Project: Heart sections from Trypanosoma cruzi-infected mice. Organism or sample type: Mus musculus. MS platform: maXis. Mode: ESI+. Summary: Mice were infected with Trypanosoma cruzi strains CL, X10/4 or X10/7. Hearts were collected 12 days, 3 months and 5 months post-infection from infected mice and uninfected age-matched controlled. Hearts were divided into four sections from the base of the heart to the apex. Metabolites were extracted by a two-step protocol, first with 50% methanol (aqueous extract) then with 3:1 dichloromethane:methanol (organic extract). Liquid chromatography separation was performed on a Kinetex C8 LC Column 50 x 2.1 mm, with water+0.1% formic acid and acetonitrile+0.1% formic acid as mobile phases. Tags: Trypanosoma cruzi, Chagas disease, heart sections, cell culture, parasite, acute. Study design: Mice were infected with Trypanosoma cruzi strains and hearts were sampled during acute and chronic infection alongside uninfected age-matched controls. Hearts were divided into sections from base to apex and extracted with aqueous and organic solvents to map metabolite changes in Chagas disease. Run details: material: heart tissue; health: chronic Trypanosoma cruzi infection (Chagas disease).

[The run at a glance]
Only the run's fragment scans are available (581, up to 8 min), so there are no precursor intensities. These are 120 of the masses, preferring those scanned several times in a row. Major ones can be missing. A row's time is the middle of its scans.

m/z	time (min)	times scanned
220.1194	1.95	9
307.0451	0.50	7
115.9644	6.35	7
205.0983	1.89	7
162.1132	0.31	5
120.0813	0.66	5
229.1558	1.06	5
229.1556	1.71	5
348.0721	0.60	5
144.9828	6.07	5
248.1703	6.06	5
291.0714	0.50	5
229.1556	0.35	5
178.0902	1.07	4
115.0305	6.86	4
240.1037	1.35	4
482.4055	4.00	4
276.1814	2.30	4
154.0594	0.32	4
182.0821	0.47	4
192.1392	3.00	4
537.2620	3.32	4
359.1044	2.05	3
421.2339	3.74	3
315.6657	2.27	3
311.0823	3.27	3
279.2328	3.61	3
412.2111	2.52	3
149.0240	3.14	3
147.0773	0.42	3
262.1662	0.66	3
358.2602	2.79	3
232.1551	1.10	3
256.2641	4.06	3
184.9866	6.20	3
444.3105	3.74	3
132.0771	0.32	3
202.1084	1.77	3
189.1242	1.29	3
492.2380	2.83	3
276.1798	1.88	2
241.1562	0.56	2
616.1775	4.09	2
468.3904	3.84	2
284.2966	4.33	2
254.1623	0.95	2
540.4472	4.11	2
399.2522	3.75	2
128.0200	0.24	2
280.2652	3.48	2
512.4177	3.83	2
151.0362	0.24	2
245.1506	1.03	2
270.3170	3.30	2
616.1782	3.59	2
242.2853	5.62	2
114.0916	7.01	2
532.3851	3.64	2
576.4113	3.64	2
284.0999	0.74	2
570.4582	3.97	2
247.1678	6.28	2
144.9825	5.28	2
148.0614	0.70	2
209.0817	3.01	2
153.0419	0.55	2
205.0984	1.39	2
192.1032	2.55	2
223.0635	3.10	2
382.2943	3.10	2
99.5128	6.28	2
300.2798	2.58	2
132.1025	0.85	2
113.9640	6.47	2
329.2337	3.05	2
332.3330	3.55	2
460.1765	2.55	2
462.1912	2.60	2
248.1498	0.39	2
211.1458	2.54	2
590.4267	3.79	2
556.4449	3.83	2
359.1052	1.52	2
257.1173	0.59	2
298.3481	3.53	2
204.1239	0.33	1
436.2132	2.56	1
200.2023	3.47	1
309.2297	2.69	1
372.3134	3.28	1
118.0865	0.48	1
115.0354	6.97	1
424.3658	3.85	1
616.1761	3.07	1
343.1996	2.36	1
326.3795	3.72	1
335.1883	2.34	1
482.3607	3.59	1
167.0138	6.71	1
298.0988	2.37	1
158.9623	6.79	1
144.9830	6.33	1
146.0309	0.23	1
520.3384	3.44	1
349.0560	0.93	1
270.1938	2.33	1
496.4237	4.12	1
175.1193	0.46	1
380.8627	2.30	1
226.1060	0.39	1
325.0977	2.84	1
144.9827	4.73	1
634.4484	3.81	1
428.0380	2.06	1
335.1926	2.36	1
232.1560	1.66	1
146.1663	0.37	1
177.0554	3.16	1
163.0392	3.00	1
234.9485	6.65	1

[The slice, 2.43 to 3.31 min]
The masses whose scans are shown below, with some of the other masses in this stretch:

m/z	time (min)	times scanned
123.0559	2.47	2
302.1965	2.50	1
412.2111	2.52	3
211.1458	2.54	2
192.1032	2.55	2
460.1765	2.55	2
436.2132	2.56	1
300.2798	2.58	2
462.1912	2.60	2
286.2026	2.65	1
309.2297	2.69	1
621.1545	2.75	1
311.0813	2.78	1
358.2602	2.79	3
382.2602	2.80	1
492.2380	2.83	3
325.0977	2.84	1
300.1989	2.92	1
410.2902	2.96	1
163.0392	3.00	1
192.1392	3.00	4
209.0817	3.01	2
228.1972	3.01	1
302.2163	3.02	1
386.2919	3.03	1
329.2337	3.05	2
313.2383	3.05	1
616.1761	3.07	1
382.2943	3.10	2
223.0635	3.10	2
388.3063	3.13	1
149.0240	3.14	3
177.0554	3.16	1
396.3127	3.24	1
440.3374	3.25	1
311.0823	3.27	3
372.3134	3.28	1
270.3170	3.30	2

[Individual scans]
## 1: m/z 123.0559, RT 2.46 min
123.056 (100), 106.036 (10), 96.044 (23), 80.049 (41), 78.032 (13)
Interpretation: [M+H]+ of C6H6N2O, probably Nicotinamide, NC(=O)c1cccnc1. Estimated probability 0.88. Class: Pyridines and derivatives.
Chance of each structure for C6H6N2O [M+H]+: Nicotinamide, NC(=O)c1cccnc1, p=0.88; other, p=0.12
Assigned peaks: m/z 80.049 C5H6N+ (loss of HNCO); m/z 96.044 C5H6NO+ (loss of HCN); m/z 123.056 C6H7N2O+ precursor

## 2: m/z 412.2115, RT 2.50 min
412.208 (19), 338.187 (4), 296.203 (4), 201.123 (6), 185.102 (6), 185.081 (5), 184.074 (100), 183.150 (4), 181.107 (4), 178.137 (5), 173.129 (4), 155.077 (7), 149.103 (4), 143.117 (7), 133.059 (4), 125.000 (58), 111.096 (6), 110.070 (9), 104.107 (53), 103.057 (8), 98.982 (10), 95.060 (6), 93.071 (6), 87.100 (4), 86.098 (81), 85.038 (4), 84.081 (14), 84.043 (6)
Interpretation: Tentatively the lipid LPC 9:1;O (C17H34NO8P, [M+H]+). Estimated probability 0.84.
Assigned peaks: m/z 84.043 C4H6NO+; m/z 84.081 C5H10N+; m/z 86.098 C5H12N+; m/z 93.071 C7H9+; m/z 104.107 C5H14NO+; m/z 125.000 C2H6O4P+; m/z 181.107 C7H17O5+; m/z 412.208 C17H35NO8P+ precursor

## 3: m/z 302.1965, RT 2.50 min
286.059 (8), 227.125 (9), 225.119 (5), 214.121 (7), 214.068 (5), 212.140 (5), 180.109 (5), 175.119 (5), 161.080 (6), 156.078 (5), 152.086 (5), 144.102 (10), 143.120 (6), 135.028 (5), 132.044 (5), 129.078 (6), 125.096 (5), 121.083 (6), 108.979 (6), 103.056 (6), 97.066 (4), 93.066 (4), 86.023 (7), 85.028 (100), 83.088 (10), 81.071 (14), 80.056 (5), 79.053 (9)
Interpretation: acylcarnitine; CAR 8:1;O; C15H27NO5; [M+H]+. The places of the oxygens and of any double bond are not determined.
Assigned peaks: m/z 79.053 C6H7+; m/z 81.071 C6H9+; m/z 85.028 C4H5O2+; m/z 86.023 C3H4NO2+; m/z 97.066 C6H9O+; m/z 125.096 C8H13O+; m/z 132.044 C8H6NO+; m/z 135.028 C4H7O5+; m/z 144.102 C7H14NO2+; m/z 161.080 C7H13O4+; m/z 214.121 C14H16NO+

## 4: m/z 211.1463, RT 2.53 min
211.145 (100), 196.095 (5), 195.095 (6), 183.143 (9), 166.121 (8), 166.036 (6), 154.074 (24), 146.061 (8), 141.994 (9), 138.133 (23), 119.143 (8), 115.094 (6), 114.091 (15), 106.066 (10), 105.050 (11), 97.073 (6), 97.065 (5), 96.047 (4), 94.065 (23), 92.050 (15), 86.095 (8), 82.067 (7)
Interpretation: Ion formula probably C11H19N2O2+. A better scan would help confirm this.

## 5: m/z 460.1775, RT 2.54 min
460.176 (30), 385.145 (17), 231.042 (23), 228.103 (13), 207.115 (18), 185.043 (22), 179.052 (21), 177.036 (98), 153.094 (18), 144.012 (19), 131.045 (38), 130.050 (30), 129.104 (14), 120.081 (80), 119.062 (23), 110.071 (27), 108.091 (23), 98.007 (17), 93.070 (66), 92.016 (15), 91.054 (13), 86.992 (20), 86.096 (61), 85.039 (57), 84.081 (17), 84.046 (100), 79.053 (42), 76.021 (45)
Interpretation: Ion formula probably C19H30N3O8S+. Estimated probability 0.61.
Chance of each structure for C19H29N3O8S [M+H]+: CCC=CC=CC(CC(=O)O)SCC(NC(=O)CCC(N)C(=O)O)C(=O)NCC(=O)O (in silico), p=0.10; other, p=0.90
Assigned peaks: m/z 76.021 C2H6NS+; m/z 79.053 C6H7+; m/z 84.081 C5H10N+; m/z 85.039 C3H5N2O+; m/z 86.096 C5H12N+; m/z 91.054 C7H7+; m/z 92.016 C2H6NOS+; m/z 93.070 C7H9+; m/z 98.007 C4H4NS+; m/z 110.071 C5H8N3+; m/z 119.062 C4H11N2S+; m/z 120.081 C8H10N+; m/z 130.050 C5H8NO3+; m/z 131.045 C4H7N2O3+; m/z 144.012 C5H6NO2S+; m/z 179.052 C10H11OS+; m/z 185.043 C12H9S+; m/z 385.145 C17H25N2O6S+ (loss of C2H5NO2); m/z 460.176 C19H30N3O8S+ precursor

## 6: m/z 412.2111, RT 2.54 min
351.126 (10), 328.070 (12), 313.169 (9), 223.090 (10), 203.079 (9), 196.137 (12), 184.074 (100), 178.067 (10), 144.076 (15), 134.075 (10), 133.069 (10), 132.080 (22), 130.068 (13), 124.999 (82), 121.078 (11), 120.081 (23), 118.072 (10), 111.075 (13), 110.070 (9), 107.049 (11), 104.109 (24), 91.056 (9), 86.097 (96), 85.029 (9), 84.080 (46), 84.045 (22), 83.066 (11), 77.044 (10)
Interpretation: Likely formula C17H34NO8P ([M+H]+, ion C17H35NO8P+). A better scan would help confirm this. Estimated probability 0.71.
Assigned peaks: m/z 84.045 C4H6NO+; m/z 84.080 C5H10N+; m/z 85.029 C4H5O2+; m/z 86.097 C5H12N+; m/z 107.049 C7H7O+; m/z 120.081 C8H10N+; m/z 124.999 C2H6O4P+; m/z 132.080 C9H10N+

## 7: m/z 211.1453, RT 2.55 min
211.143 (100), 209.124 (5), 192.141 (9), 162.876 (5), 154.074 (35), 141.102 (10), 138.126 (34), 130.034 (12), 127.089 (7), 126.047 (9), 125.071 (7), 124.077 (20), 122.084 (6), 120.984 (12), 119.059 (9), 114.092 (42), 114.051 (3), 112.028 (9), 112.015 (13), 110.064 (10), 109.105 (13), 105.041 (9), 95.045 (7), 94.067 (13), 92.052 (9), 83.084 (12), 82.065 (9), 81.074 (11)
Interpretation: Ion formula probably C11H19N2O2+. Estimated probability 0.66.
Chance of each structure for C11H18N2O2 [M+H]+: Cyclo(proline-leucine), CC(C)CC1NC(=O)C2CCCN2C1=O, p=0.26; other, p=0.74
Assigned peaks: m/z 82.065 C5H8N+; m/z 83.084 C6H11+; m/z 94.067 C6H8N+; m/z 114.092 C6H12NO+ (loss of C5H7NO); m/z 124.077 C7H10NO+ (loss of C4H9NO); m/z 125.071 C6H9N2O+ (loss of C5H10O); m/z 138.126 C9H16N+ (loss of C2H3NO2); m/z 141.102 C7H13N2O+ (loss of C4H6O); m/z 211.143 C11H19N2O2+ precursor

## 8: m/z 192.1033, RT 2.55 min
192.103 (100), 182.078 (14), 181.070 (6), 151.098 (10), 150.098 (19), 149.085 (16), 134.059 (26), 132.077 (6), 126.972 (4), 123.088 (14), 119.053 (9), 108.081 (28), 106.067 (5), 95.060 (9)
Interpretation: Composition C11H14NO2+; not identified further. A better scan would help confirm this.

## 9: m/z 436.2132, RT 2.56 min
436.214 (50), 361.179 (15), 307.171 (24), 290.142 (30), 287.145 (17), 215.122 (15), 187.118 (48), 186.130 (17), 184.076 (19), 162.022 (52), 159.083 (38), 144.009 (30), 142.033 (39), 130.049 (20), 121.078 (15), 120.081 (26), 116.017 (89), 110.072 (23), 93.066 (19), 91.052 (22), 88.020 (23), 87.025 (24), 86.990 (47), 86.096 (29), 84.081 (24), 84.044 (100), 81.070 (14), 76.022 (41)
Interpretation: Likely formula C18H33N3O7S ([M+H]+, ion C18H34N3O7S+). Estimated probability 0.81.
Chance of each structure for C18H33N3O7S [M+H]+: NC(CCC(=O)NC(CSCCCCCCCCO)C(=O)NCC(=O)O)C(=O)O (in silico), p=0.06; CCCCCC(CCO)SCC(NC(=O)CCC(N)C(=O)O)C(=O)NCC(=O)O (in silico), p=0.05; Glutamyl-S-(C8H17O)-cysteinylglycine, CCCCCCCC(O)SCC(NC(=O)CCC(N)C(=O)O)C(=O)NCC(=O)O, p=0.03; other, p=0.86
Assigned peaks: m/z 76.022 C2H6NS+; m/z 81.070 C6H9+; m/z 84.044 C4H6NO+; m/z 84.081 C5H10N+; m/z 86.096 C5H12N+; m/z 86.990 C3H3OS+; m/z 87.025 C4H7S+; m/z 93.066 C2H9N2O2+; m/z 110.072 C5H8N3+; m/z 116.017 C4H6NOS+; m/z 120.081 C8H10N+; m/z 121.078 C4H13N2S+; m/z 130.049 C5H8NO3+; m/z 162.022 C5H8NO3S+; m/z 186.130 C10H20NS+; m/z 215.122 C10H19N2OS+; m/z 287.145 C13H23N2O3S+; m/z 307.171 C13H27N2O4S+; m/z 361.179 C16H29N2O5S+ (loss of C2H5NO2); m/z 436.214 C18H34N3O7S+ precursor

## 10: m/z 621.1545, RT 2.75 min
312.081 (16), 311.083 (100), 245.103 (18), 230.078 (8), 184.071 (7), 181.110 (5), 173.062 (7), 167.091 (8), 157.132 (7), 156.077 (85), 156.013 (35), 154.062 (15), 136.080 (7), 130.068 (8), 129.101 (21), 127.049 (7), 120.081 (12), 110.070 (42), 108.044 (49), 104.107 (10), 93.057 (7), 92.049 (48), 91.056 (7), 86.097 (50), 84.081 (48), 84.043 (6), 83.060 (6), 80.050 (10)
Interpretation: Composition C24H29N8O8S2+; not identified further. Estimated probability 0.99.
Assigned peaks: m/z 80.050 C5H6N+; m/z 83.060 C4H7N2+; m/z 84.043 C4H6NO+; m/z 84.081 C5H10N+; m/z 86.097 C5H12N+; m/z 91.056 C7H7+; m/z 92.049 C6H6N+; m/z 104.107 C5H14NO+; m/z 108.044 C6H6NO+; m/z 110.070 C5H8N3+; m/z 120.081 C8H10N+; m/z 130.068 C6H12NS+; m/z 136.080 C5H14NOS+; m/z 154.062 C6H8N3O2+; m/z 156.013 C2H6NO7+; m/z 156.077 C6H10N3O2+; m/z 184.071 C7H10N3O3+

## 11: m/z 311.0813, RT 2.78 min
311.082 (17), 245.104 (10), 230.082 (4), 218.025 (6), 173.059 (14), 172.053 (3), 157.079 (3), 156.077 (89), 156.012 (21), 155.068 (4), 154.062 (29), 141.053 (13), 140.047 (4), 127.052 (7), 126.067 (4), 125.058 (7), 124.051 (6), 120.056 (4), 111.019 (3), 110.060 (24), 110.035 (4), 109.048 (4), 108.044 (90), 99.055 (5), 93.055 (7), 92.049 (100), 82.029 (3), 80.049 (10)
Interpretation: C12H14N4O4S, seen as [M+H]+. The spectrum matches Sulfadimethoxine, c1cc(S(=O)(=O)Nc2cc(OC)nc(OC)n2)ccc1N (MSI level 2).
Assigned peaks: m/z 80.049 C5H6N+; m/z 82.029 C4H4NO+; m/z 92.049 C6H6N+ from *c1ccc(N)cc1; m/z 99.055 C4H7N2O+; m/z 108.044 C6H6NO+; m/z 124.051 C5H6N3O+; m/z 126.067 C5H8N3O+; m/z 154.062 C6H8N3O2+ from *Nc1cc(OC)nc(OC)n1; m/z 156.012 C6H6NO2S+ from *S(=O)(=O)c1ccc(N)cc1; m/z 156.077 C6H10N3O2+ from *Nc1cc(OC)nc(OC)n1; m/z 172.053 C6H10N3OS+; m/z 218.025 C6H8N3O4S+ from *S(=O)(=O)Nc1cc(OC)nc(OC)n1; m/z 245.104 C12H13N4O2+ (loss of H2O2S); m/z 311.082 C12H15N4O4S+ precursor

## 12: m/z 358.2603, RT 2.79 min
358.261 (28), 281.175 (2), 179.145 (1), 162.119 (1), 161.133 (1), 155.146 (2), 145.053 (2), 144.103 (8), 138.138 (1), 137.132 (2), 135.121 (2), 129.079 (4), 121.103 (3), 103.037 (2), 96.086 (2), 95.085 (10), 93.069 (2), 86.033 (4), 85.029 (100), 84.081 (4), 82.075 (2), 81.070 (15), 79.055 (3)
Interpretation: Level 3: CAR 12:1;O | C19H35NO5 | [M+H]+. The places of the oxygens and of any double bond are not determined.
Assigned peaks: m/z 81.070 C6H9+; m/z 85.029 C4H5O2+; m/z 95.085 C7H11+; m/z 144.103 C7H14NO2+; m/z 358.261 C19H36NO5+ precursor

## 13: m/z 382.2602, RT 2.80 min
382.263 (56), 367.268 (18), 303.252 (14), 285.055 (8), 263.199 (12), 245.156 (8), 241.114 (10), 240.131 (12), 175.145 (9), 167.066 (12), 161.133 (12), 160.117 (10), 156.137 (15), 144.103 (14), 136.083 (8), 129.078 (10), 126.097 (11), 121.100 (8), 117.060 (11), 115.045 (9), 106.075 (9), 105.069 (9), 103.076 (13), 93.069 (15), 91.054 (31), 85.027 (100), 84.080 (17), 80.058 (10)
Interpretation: acylcarnitine; CAR 14:3;O; C21H35NO5; [M+H]+.
Assigned peaks: m/z 84.080 C5H10N+; m/z 85.027 C4H5O2+; m/z 91.054 C7H7+; m/z 93.069 C7H9+; m/z 103.076 C5H11O2+; m/z 105.069 C8H9+; m/z 121.100 C9H13+; m/z 144.103 C7H14NO2+; m/z 156.137 C9H18NO+; m/z 161.133 C12H17+; m/z 263.199 C17H27O2+; m/z 382.263 C21H36NO5+ precursor

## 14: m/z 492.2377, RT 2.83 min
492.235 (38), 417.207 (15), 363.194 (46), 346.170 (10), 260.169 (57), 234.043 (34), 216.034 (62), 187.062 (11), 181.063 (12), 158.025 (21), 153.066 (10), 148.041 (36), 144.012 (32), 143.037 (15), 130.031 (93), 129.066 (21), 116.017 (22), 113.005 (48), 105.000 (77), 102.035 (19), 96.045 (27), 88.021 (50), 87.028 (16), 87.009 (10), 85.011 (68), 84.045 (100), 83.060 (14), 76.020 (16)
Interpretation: Likely formula C21H37N3O8S ([M+H]+, ion C21H38N3O8S+). Estimated probability 0.95. Class: Carboxylic acids and derivatives.
Chance of each structure for C21H37N3O8S [M+H]+: CCCCCCCCOC(=O)CCSCC(NC(=O)CCC(N)C(=O)O)C(=O)NCC(=O)O (in silico), p=0.14; CCCCC(CC)COC(=O)CCSCC(NC(=O)CCC(N)C(=O)O)C(=O)NCC(=O)O (in silico), p=0.03; other, p=0.83
Assigned peaks: m/z 76.020 C2H6NS+; m/z 83.060 C4H7N2+; m/z 84.045 C4H6NO+; m/z 85.011 C4H5S+; m/z 87.009 C3H3O3+; m/z 88.021 C3H6NS+; m/z 96.045 C5H6NO+; m/z 102.035 C7H4N+; m/z 105.000 C3H5O2S+; m/z 113.005 C5H5OS+; m/z 116.017 C4H6NOS+; m/z 129.066 C5H9N2O2+; m/z 130.031 C5H8NOS+; m/z 144.012 C5H6NO2S+; m/z 148.041 C5H10NO2S+; m/z 153.066 C7H9N2O2+; m/z 187.062 C8H11O5+; m/z 216.034 C8H10NO4S+; m/z 234.043 C8H12NO5S+; m/z 260.169 C13H26NO2S+; m/z 346.170 C16H28NO5S+; m/z 363.194 C16H31N2O5S+; m/z 417.207 C19H33N2O6S+ (loss of C2H5NO2); m/z 492.235 C21H38N3O8S+ precursor

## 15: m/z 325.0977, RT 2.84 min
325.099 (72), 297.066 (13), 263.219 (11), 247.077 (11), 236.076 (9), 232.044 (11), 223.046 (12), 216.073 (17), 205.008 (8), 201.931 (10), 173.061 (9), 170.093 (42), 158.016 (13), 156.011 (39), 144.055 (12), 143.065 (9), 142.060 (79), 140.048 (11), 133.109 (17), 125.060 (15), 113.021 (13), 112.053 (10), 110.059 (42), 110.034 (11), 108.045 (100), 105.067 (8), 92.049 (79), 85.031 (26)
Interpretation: Likely formula C13H16N4O4S ([M+H]+, ion C13H17N4O4S+). Estimated probability 0.94. Class: Benzene and substituted derivatives.
Chance of each structure for C13H16N4O4S [M+H]+: CCOc1cc(NS(=O)(=O)c2ccc(N)cc2)nc(OC)n1 (in silico), p=0.15; CCOc1nc(NS(=O)(=O)c2ccc(N)cc2)cc(OC)n1 (in silico), p=0.05; other, p=0.80
Assigned peaks: m/z 92.049 C6H6N+; m/z 105.067 C3H9N2O2+; m/z 108.045 C6H6NO+; m/z 110.034 C4H4N3O+; m/z 110.059 C6H8NO+; m/z 125.060 C7H9O2+; m/z 144.055 C8H6N3+; m/z 156.011 C6H6NO2S+; m/z 170.093 C7H12N3O2+; m/z 173.061 C11H9O2+; m/z 205.008 C9H5N2O2S+; m/z 223.046 C8H7N4O4+; m/z 232.044 C12H10NO2S+ (loss of CH7N3O2); m/z 236.076 C12H14NO2S+ (loss of CH3N3O2); m/z 297.066 C11H13N4O4S+ (loss of C2H4); m/z 325.099 C13H17N4O4S+ precursor

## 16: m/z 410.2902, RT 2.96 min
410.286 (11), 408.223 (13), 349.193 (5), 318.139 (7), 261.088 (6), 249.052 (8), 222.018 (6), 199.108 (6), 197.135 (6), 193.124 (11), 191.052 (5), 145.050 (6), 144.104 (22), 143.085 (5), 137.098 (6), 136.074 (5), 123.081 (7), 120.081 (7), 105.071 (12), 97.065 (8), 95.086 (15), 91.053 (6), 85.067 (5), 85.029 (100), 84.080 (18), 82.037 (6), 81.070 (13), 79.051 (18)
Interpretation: Lipid: CAR 16:3;O (C23H39NO5, [M+H]+). Only the carbons, unsaturation and extra oxygens of the chain are known.
Assigned peaks: m/z 81.070 C6H9+; m/z 84.080 C5H10N+; m/z 85.029 C4H5O2+; m/z 91.053 C7H7+; m/z 95.086 C7H11+; m/z 97.065 C6H9O+; m/z 105.071 C8H9+; m/z 120.081 C8H10N+; m/z 123.081 C8H11O+; m/z 137.098 C9H13O+; m/z 143.085 C11H11+; m/z 145.050 C6H9O4+; m/z 193.124 C12H17O2+; m/z 197.135 C15H17+; m/z 410.286 C23H40NO5+ precursor

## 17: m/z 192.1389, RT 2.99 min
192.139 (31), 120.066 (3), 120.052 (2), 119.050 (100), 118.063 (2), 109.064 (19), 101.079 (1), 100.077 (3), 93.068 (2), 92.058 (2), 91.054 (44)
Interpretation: Composition C12H18NO+; not identified further. Estimated probability 0.95.
Assigned peaks: m/z 91.054 C7H7+; m/z 109.064 C7H9O+ (loss of C5H9N); m/z 119.050 C8H7O+ (loss of C4H11N); m/z 192.139 C12H18NO+ precursor

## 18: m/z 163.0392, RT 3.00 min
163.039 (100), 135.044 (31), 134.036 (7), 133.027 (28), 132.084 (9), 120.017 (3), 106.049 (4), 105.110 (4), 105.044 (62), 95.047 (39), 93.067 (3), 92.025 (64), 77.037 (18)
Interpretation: Composition C9H7O3+; not identified further. Possibly formed in the source.

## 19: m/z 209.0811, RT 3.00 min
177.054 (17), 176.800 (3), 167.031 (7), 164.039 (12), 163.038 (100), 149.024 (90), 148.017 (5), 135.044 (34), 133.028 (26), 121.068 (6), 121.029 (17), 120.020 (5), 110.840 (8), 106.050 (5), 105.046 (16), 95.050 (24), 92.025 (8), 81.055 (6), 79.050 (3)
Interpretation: [M+H]+ of C11H12O4; best candidate, uncertain: 2-O-ethyl 1-O-methyl benzene-1,2-dicarboxylate, CCOC(=O)c1ccccc1C(=O)OC. Estimated probability 0.59.
Chance of each structure for C11H12O4 [M+H]+: 2-O-ethyl 1-O-methyl benzene-1,2-dicarboxylate, CCOC(=O)c1ccccc1C(=O)OC, p=0.59; other, p=0.41
Assigned peaks: m/z 95.050 C6H7O+; m/z 121.029 C7H5O2+ (loss of C4H8O2); m/z 133.028 C8H5O2+ (loss of C3H8O2); m/z 135.044 C8H7O2+ (loss of C3H6O2); m/z 149.024 C8H5O3+ (loss of C3H8O); m/z 163.038 C9H7O3+ (loss of C2H6O); m/z 177.054 C10H9O3+ (loss of CH4O)

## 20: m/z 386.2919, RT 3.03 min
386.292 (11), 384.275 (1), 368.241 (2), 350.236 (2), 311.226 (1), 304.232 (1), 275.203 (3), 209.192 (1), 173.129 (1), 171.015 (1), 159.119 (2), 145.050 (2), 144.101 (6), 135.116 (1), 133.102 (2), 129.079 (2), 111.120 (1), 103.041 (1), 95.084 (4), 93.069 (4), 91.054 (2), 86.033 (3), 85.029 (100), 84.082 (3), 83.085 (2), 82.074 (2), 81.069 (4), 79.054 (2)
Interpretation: Fragments are those of a acylcarnitine. Mass fits CAR 14:1;O, C21H39NO5, as [M+H]+. Only the carbons, unsaturation and extra oxygens of the chain are known.
Assigned peaks: m/z 81.069 C6H9+; m/z 85.029 C4H5O2+; m/z 95.084 C7H11+; m/z 144.101 C7H14NO2+; m/z 386.292 C21H40NO5+ precursor

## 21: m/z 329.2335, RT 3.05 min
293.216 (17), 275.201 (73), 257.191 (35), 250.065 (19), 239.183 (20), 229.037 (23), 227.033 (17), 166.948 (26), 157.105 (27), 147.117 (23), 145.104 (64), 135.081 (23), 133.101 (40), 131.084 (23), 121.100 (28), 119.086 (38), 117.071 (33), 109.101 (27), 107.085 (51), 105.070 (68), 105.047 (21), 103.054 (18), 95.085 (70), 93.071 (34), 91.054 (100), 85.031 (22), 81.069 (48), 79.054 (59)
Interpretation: Precursor loses 3 H2O to 275.201. Low-mass fragments fit 119.086 C9H11+, 117.071 C9H9+, 105.070 C8H9+, 103.054 C8H7+, 93.071 C7H9+, 91.054 C7H7+.

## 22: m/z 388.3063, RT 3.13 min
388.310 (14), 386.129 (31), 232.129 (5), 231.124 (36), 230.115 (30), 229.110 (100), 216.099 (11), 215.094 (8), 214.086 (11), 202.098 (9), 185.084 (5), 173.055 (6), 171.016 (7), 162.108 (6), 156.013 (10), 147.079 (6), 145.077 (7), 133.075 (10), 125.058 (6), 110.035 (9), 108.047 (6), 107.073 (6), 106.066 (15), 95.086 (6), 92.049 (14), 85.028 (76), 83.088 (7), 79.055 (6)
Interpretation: [M+H]+ of CAR 14:0;O, C21H41NO5 (rule-based lipid annotation).
Assigned peaks: m/z 79.055 C6H7+; m/z 85.028 C4H5O2+; m/z 92.049 C6H6N+; m/z 95.086 C7H11+; m/z 106.066 C7H8N+; m/z 147.079 C10H11O+; m/z 231.124 C11H19O5+; m/z 388.310 C21H42NO5+ precursor

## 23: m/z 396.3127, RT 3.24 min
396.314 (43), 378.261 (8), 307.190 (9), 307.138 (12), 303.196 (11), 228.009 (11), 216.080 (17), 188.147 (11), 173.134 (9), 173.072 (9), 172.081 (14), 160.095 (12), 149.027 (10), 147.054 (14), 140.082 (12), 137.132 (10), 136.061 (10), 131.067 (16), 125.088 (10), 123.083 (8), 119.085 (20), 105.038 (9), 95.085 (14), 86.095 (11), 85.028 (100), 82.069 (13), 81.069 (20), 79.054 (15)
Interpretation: Ion formula probably C23H42NO4+. Estimated probability 0.53.
Assigned peaks: m/z 79.054 C6H7+; m/z 81.069 C6H9+; m/z 85.028 C4H5O2+; m/z 95.085 C7H11+; m/z 119.085 C9H11+; m/z 136.061 C4H10NO4+; m/z 137.132 C10H17+; m/z 173.134 C13H17+; m/z 396.314 C23H42NO4+ precursor

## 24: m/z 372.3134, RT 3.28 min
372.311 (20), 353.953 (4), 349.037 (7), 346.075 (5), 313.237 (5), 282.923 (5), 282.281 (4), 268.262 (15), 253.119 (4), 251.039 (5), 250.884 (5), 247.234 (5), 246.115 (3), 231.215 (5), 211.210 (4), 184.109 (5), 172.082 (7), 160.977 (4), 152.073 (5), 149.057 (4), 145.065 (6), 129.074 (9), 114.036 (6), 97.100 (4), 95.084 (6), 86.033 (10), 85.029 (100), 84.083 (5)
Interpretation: Ion formula probably C21H42NO4+. Estimated probability 0.80.
Assigned peaks: m/z 85.029 C4H5O2+; m/z 95.084 C7H11+; m/z 97.100 C7H13+; m/z 145.065 C10H9O+; m/z 268.262 C17H34NO+; m/z 282.281 C18H36NO+ (loss of C3H6O3); m/z 313.237 C18H33O4+ (loss of C3H9N); m/z 372.311 C21H42NO4+ precursor

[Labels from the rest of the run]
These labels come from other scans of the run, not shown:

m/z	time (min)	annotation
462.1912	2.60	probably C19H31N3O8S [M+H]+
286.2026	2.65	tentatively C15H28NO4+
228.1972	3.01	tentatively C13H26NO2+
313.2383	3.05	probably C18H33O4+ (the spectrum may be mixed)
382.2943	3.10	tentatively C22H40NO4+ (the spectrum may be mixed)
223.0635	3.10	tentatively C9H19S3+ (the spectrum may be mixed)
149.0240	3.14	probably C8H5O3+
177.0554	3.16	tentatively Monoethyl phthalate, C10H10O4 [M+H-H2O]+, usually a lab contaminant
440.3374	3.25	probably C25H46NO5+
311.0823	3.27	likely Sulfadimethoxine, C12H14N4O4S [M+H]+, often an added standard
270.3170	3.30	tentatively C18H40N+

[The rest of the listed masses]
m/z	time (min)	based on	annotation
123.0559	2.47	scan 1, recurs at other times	likely Nicotinamide, C6H6N2O [M+H]+ (perhaps background, or a peak's tail)
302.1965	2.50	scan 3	CAR 8:1;O, C15H27NO5 [M+H]+
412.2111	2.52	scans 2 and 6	tentatively LPC 9:1;O, C17H34NO8P [M+H]+
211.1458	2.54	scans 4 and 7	tentatively C11H19N2O2+
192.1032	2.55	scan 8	probably C11H14NO2+
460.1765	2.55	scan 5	tentatively C19H30N3O8S+
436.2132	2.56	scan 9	probably C18H33N3O7S [M+H]+
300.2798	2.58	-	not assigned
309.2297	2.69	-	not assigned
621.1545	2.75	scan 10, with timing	probably [2M+H]+ of the molecule that gives 311.0813 (putatively Sulfadimethoxine), often an added standard
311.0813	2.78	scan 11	putatively Sulfadimethoxine, C12H14N4O4S [M+H]+, often an added standard
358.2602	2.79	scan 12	CAR 12:1;O, C19H35NO5 [M+H]+
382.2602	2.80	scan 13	CAR 14:3;O, C21H35NO5 [M+H]+
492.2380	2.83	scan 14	probably C21H37N3O8S [M+H]+
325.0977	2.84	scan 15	probably C13H16N4O4S [M+H]+
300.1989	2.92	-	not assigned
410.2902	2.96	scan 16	CAR 16:3;O, C23H39NO5 [M+H]+
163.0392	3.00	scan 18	probably C9H7O3+
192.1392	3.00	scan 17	C12H18NO+
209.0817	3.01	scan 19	tentatively 2-O-ethyl 1-O-methyl benzene-1,2-dicarboxylate, C11H12O4 [M+H]+, usually a lab contaminant
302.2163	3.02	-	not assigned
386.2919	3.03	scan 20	CAR 14:1;O, C21H39NO5 [M+H]+
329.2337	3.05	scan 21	not assigned
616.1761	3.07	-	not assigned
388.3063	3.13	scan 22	CAR 14:0;O, C21H41NO5 [M+H]+
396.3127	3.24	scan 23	tentatively C23H42NO4+
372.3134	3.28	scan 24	tentatively C21H42NO4+

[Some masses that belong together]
- At 2.78 min, 2 masses probably come from one molecule, putatively Sulfadimethoxine (C12H14N4O4S), often an added standard: 311.0813 [M+H]+ and 621.1545 [2M+H]+.